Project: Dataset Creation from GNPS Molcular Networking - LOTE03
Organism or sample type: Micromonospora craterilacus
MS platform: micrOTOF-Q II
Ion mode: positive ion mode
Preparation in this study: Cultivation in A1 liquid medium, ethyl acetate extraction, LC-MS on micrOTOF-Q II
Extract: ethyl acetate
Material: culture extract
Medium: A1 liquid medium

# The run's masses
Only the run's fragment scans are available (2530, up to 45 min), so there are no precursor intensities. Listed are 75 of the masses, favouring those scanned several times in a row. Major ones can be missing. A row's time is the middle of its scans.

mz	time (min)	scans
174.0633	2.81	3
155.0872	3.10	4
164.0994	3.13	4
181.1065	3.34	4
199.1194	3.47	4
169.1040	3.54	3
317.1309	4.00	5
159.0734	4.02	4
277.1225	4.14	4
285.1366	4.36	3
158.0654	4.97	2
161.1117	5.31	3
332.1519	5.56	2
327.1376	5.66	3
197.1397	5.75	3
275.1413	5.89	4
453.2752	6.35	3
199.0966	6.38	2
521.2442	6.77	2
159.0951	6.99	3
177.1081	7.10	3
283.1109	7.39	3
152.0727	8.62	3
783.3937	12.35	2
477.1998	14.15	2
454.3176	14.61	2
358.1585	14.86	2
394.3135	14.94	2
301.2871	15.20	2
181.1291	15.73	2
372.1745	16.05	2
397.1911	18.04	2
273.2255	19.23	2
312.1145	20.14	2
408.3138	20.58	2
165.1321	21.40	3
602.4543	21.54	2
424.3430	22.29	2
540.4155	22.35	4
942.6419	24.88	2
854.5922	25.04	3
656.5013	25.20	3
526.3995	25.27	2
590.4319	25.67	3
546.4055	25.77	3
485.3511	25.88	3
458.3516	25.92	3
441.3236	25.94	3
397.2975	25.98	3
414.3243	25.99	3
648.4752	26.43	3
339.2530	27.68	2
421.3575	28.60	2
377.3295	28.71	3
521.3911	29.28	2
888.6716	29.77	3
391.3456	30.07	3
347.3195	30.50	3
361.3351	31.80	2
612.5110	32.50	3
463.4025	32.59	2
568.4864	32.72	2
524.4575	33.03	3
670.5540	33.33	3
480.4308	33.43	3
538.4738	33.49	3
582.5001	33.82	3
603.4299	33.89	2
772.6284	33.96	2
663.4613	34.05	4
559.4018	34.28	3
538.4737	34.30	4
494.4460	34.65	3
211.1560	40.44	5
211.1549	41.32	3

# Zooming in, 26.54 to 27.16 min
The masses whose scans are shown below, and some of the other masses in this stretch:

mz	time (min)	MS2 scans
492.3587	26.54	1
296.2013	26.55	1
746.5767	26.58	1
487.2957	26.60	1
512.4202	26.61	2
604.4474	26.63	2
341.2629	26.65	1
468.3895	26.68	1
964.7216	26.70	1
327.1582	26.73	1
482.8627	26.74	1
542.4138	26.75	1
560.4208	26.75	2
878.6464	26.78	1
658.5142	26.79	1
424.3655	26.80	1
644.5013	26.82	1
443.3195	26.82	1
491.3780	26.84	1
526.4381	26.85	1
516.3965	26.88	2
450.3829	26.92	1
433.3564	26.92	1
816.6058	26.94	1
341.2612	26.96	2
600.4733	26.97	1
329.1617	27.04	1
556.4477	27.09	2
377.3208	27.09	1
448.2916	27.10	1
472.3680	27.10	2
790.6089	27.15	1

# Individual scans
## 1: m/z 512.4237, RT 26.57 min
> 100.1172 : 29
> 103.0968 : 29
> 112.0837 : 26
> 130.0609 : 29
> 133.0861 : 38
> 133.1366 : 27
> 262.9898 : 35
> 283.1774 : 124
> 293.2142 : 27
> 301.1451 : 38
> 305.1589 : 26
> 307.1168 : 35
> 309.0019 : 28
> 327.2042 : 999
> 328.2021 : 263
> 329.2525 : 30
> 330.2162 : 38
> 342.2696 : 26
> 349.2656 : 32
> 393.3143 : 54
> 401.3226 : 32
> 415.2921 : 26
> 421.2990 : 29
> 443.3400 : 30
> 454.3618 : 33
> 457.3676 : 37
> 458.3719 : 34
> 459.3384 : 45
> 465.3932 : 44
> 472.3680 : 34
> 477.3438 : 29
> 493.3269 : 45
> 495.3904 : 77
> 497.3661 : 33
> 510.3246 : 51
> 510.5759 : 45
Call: Formula candidates: C32H54N3O2+ 0.10. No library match.

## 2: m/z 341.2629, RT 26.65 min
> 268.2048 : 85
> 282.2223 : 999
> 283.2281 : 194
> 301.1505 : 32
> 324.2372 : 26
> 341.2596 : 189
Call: Formula candidates: C22H33N2O+ 0.44; C19H37N2OS+ 0.21. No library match.

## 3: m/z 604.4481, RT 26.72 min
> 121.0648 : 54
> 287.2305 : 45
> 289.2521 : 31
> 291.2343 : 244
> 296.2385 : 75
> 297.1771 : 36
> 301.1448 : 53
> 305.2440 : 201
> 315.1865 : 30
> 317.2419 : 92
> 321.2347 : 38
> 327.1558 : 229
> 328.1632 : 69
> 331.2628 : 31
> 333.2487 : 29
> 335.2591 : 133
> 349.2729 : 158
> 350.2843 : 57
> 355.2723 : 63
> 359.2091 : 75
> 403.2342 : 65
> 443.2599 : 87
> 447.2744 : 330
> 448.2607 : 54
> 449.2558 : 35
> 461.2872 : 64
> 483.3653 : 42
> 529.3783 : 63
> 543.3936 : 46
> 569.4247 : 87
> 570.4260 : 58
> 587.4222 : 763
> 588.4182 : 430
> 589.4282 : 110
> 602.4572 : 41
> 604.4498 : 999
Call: Tentative composition C32H62NO9+. This scan alone may not settle the call. Estimated probability 0.87.
Annotated peaks:
  604.4498: C32H62NO9+ precursor
  588.4182: C31H58NO9+ (loss of CH4)
  587.4222: C32H59O9+ (loss of NH3)
  543.3936: C30H55O8+ (loss of C2H7NO)
  529.3783: C29H53O8+ (loss of C3H9NO)
  483.3653: C28H51O6+ (loss of C4H11NO3)
  403.2342: C20H35O8+
  359.2091: C18H31O7+
  331.2628: C22H35O2+
  328.1632: C12H26NO9+
  327.1558: C20H23O4+
  301.1448: C18H21O4+
  296.2385: C21H30N+
  291.2343: C19H31O2+
  289.2521: C20H33O+
  121.0648: C8H9O+

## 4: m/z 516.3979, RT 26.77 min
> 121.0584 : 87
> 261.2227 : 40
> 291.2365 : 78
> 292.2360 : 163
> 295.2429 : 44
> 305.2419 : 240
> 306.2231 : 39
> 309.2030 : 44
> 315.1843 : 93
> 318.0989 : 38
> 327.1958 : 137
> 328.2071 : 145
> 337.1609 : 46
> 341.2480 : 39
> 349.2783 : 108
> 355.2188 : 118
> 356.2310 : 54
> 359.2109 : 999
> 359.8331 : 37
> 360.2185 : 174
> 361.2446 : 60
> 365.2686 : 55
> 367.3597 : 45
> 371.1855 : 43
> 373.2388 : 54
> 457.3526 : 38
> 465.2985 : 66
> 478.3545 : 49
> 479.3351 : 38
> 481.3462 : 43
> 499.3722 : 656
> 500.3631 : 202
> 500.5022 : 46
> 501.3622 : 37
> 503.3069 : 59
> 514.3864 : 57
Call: Tentative composition C28H54NO7+. This scan alone may not settle the call.

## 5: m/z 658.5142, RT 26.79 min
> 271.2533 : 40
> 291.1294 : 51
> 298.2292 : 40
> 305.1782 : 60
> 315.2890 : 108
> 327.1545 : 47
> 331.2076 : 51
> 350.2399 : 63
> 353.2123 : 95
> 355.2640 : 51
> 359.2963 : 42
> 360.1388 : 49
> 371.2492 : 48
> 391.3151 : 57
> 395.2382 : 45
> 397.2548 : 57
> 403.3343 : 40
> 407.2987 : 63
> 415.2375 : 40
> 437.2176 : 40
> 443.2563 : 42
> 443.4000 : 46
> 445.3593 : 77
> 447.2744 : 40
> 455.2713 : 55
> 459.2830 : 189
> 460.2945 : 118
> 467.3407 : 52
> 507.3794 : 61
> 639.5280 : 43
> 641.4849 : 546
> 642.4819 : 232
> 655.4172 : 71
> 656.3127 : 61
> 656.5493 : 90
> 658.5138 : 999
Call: Neutral losses: NH3 to 641.4849. Formula candidates: C39H68N3O5+ 0.23. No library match.

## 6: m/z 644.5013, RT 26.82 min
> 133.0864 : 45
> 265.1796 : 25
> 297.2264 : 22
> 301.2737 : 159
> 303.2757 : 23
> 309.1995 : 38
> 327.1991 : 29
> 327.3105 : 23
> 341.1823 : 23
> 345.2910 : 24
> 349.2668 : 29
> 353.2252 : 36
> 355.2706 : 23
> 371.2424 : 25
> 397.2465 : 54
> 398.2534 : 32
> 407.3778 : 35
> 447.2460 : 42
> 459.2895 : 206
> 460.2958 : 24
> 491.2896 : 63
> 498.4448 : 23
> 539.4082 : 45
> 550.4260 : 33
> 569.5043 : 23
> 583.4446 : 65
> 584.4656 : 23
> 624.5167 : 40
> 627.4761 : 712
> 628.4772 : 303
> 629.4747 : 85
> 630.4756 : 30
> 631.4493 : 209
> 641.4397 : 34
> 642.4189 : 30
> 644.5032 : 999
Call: Likely formula C32H66O11 ([M+NH4]+, ion C32H70NO11+). Estimated probability 0.74.
Annotated peaks:
  627.4761: C32H67O11+ (loss of NH3)
  583.4446: C30H63O10+ (loss of C2H7NO)
  550.4260: C29H60NO8+
  301.2737: C18H37O3+
  133.0864: C6H13O3+
Ranked candidates for C32H66O11 [M+NH4]+:
  CCCCCCCCCCCCOCCOCCOCCOCCOCCOCCOCCOCCOCCOCCO (0.49)
  something else (0.51)

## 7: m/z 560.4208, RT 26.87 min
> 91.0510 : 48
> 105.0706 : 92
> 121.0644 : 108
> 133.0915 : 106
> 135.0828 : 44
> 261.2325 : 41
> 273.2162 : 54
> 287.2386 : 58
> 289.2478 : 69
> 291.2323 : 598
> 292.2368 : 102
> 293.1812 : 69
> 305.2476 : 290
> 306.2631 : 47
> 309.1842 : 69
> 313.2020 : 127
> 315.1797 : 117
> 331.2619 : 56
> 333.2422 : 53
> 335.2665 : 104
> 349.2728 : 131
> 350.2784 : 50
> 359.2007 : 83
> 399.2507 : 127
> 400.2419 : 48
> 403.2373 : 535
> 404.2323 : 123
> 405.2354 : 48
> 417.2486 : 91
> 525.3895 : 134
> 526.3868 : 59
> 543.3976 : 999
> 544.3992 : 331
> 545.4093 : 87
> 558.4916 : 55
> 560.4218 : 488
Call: Likely formula C30H54O8 ([M+NH4]+, ion C30H58NO8+). Estimated probability 0.89.
Annotated peaks:
  560.4218: C30H58NO8+ precursor
  417.2486: C21H37O8+ (loss of C9H21N)
  404.2323: C19H34NO8+ (loss of C11H24)
  403.2373: C20H35O8+ (loss of C10H23N)
  315.1797: C16H27O6+
  313.2020: C17H29O5+
  306.2631: C16H36NO4+
  305.2476: C20H33O2+
  291.2323: C19H31O2+
  287.2386: C20H31O+
  121.0644: C8H9O+
  105.0706: C8H9+

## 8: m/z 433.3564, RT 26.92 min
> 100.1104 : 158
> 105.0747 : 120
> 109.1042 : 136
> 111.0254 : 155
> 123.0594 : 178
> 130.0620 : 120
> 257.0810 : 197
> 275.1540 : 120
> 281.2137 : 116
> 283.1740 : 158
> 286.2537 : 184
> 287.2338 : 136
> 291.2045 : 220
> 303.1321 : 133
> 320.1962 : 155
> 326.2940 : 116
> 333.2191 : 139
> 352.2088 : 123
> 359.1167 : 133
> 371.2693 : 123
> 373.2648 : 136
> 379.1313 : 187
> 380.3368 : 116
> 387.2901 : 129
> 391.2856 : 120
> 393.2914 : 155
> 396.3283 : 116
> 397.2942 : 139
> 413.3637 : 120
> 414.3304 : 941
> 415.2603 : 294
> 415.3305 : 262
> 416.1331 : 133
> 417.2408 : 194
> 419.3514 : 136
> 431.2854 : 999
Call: Small ions: 100.1104 C6H14N+. No formula scored well. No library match.

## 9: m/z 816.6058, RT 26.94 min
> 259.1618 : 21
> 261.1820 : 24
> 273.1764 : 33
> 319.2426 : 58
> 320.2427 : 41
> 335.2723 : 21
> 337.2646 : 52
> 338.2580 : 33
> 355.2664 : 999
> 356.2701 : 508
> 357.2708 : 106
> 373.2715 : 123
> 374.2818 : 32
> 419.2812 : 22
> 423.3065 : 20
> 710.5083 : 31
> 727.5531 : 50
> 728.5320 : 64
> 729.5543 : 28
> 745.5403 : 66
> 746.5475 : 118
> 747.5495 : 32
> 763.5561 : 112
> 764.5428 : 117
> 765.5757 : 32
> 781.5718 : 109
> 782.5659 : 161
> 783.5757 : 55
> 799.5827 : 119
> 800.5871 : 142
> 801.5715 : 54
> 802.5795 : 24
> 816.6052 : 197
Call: Neutral losses: NH3 to 799.5827, H2O + NH3 to 781.5718. No formula scored well. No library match.

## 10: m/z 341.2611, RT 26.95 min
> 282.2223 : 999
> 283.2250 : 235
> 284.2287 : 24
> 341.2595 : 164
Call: Formula candidates: C22H33N2O+ 0.76; C19H37N2OS+ 0.23. Top candidate: [M+H]+ of C22H32N2O. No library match.

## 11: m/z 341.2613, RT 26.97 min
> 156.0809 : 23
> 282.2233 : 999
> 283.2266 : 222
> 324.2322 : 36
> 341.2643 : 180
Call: Best formula C22H32N2O as [M+H]+; not identified further.
Annotated peaks:
  282.2233: C20H28N+ (loss of C2H5NO)

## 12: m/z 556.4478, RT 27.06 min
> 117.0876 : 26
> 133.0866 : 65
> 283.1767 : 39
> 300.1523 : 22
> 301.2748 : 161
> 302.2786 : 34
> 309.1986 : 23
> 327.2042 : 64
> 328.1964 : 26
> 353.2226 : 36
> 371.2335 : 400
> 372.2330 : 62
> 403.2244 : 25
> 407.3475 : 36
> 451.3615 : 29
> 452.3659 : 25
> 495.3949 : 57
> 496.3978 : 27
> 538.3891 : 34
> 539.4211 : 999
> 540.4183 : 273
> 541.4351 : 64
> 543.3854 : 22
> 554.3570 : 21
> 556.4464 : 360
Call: Tentatively Octaethylene glycol monododecyl ether, CCCCCCCCCCCCOCCOCCOCCOCCOCCOCCOCCOCCO or a related isomer (C28H58O9, [M+NH4]+). Estimated probability 0.67. Likely class: Organooxygen compounds.
Annotated peaks:
  556.4464: C28H62NO9+ precursor
  539.4211: C28H59O9+ (loss of NH3)
  495.3949: C26H55O8+ (loss of C2H7NO)
  327.2042: C14H31O8+
  301.2748: C18H37O3+
  133.0866: C6H13O3+

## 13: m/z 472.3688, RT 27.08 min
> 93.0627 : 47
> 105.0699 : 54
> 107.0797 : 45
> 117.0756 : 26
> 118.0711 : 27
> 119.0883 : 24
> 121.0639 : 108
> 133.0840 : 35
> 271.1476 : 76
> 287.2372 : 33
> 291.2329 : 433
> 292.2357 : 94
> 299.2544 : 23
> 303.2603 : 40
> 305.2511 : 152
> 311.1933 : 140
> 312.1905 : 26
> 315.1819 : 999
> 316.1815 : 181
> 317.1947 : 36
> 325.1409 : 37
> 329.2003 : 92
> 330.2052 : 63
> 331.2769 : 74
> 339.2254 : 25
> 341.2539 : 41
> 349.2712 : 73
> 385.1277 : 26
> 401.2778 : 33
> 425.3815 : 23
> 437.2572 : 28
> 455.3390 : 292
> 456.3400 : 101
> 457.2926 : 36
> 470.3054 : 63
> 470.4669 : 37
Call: Likely formula C26H46O6 ([M+NH4]+, ion C26H50NO6+). This scan alone may not settle the call. Estimated probability 0.71.
Annotated peaks:
  455.3390: C26H47O6+ (loss of NH3)
  315.1819: C16H27O6+ (loss of C10H23N)
  121.0639: C8H9O+
  105.0699: C8H9+

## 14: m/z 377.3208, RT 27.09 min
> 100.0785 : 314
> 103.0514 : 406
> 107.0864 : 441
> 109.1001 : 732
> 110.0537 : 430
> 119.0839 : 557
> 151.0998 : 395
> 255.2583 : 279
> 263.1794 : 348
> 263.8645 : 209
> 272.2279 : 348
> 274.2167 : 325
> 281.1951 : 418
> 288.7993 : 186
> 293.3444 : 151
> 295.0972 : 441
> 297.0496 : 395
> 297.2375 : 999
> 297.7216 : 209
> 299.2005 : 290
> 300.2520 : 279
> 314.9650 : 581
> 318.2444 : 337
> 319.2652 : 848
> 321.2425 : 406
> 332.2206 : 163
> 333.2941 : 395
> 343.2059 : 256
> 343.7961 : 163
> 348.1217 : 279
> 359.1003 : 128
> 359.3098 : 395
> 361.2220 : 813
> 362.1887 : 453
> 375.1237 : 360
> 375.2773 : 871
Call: Neutral losses: H2O to 359.3098, C3H9N to 318.2444. Small ions: 107.0864 C8H11+. No formula scored well. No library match.

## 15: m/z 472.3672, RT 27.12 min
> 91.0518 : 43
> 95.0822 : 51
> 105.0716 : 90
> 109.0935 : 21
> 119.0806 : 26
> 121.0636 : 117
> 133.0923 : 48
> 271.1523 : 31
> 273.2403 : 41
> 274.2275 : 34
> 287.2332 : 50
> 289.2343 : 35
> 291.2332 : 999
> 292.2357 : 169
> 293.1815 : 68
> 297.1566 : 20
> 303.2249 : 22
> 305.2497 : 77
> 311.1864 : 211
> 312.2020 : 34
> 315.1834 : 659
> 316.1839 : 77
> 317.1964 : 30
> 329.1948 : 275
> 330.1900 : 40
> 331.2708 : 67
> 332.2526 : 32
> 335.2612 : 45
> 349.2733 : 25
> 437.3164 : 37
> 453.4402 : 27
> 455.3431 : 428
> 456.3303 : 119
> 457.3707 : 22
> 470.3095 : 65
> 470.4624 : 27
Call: Likely formula C26H46O6 ([M+NH4]+, ion C26H50NO6+).

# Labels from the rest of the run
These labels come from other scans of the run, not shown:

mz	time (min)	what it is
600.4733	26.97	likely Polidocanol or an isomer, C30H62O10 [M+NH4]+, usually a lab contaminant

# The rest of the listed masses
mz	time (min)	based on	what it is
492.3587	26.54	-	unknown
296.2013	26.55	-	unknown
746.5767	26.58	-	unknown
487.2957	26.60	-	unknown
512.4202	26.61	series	likely a PEG-type polymer or detergent, in a series 44.026 Da apart in neutral mass
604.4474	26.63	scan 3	tentatively C32H62NO9+, in a PEG-type series, so probably a contaminant
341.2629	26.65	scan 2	unknown
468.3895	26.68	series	likely a PEG-type polymer or detergent, in a series 44.026 Da apart in neutral mass
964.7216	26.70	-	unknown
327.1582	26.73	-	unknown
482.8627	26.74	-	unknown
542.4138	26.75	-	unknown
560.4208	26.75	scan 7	probably C30H54O8 [M+NH4]+, in a PEG-type series, so probably a contaminant
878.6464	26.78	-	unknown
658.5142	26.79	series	likely a PEG-type polymer or detergent, in a series 44.026 Da apart in neutral mass
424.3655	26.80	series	likely a PEG-type polymer or detergent, in a series 44.026 Da apart in neutral mass
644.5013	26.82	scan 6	probably C32H66O11 [M+NH4]+, in a PEG-type series, so probably a contaminant
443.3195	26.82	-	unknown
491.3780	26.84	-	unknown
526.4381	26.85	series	likely a PEG-type polymer or detergent, in a series 44.026 Da apart in neutral mass
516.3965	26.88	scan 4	tentatively C28H54NO7+, in a PEG-type series, so probably a contaminant
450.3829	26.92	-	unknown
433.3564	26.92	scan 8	unknown
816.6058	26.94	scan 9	unknown
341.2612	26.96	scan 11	probably C22H32N2O [M+H]+
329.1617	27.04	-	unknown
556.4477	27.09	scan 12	tentatively Octaethylene glycol monododecyl ether or an isomer, C28H58O9 [M+NH4]+, usually a lab contaminant
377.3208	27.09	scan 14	unknown
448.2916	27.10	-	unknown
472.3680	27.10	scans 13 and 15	probably C26H46O6 [M+NH4]+, in a PEG-type series, so probably a contaminant
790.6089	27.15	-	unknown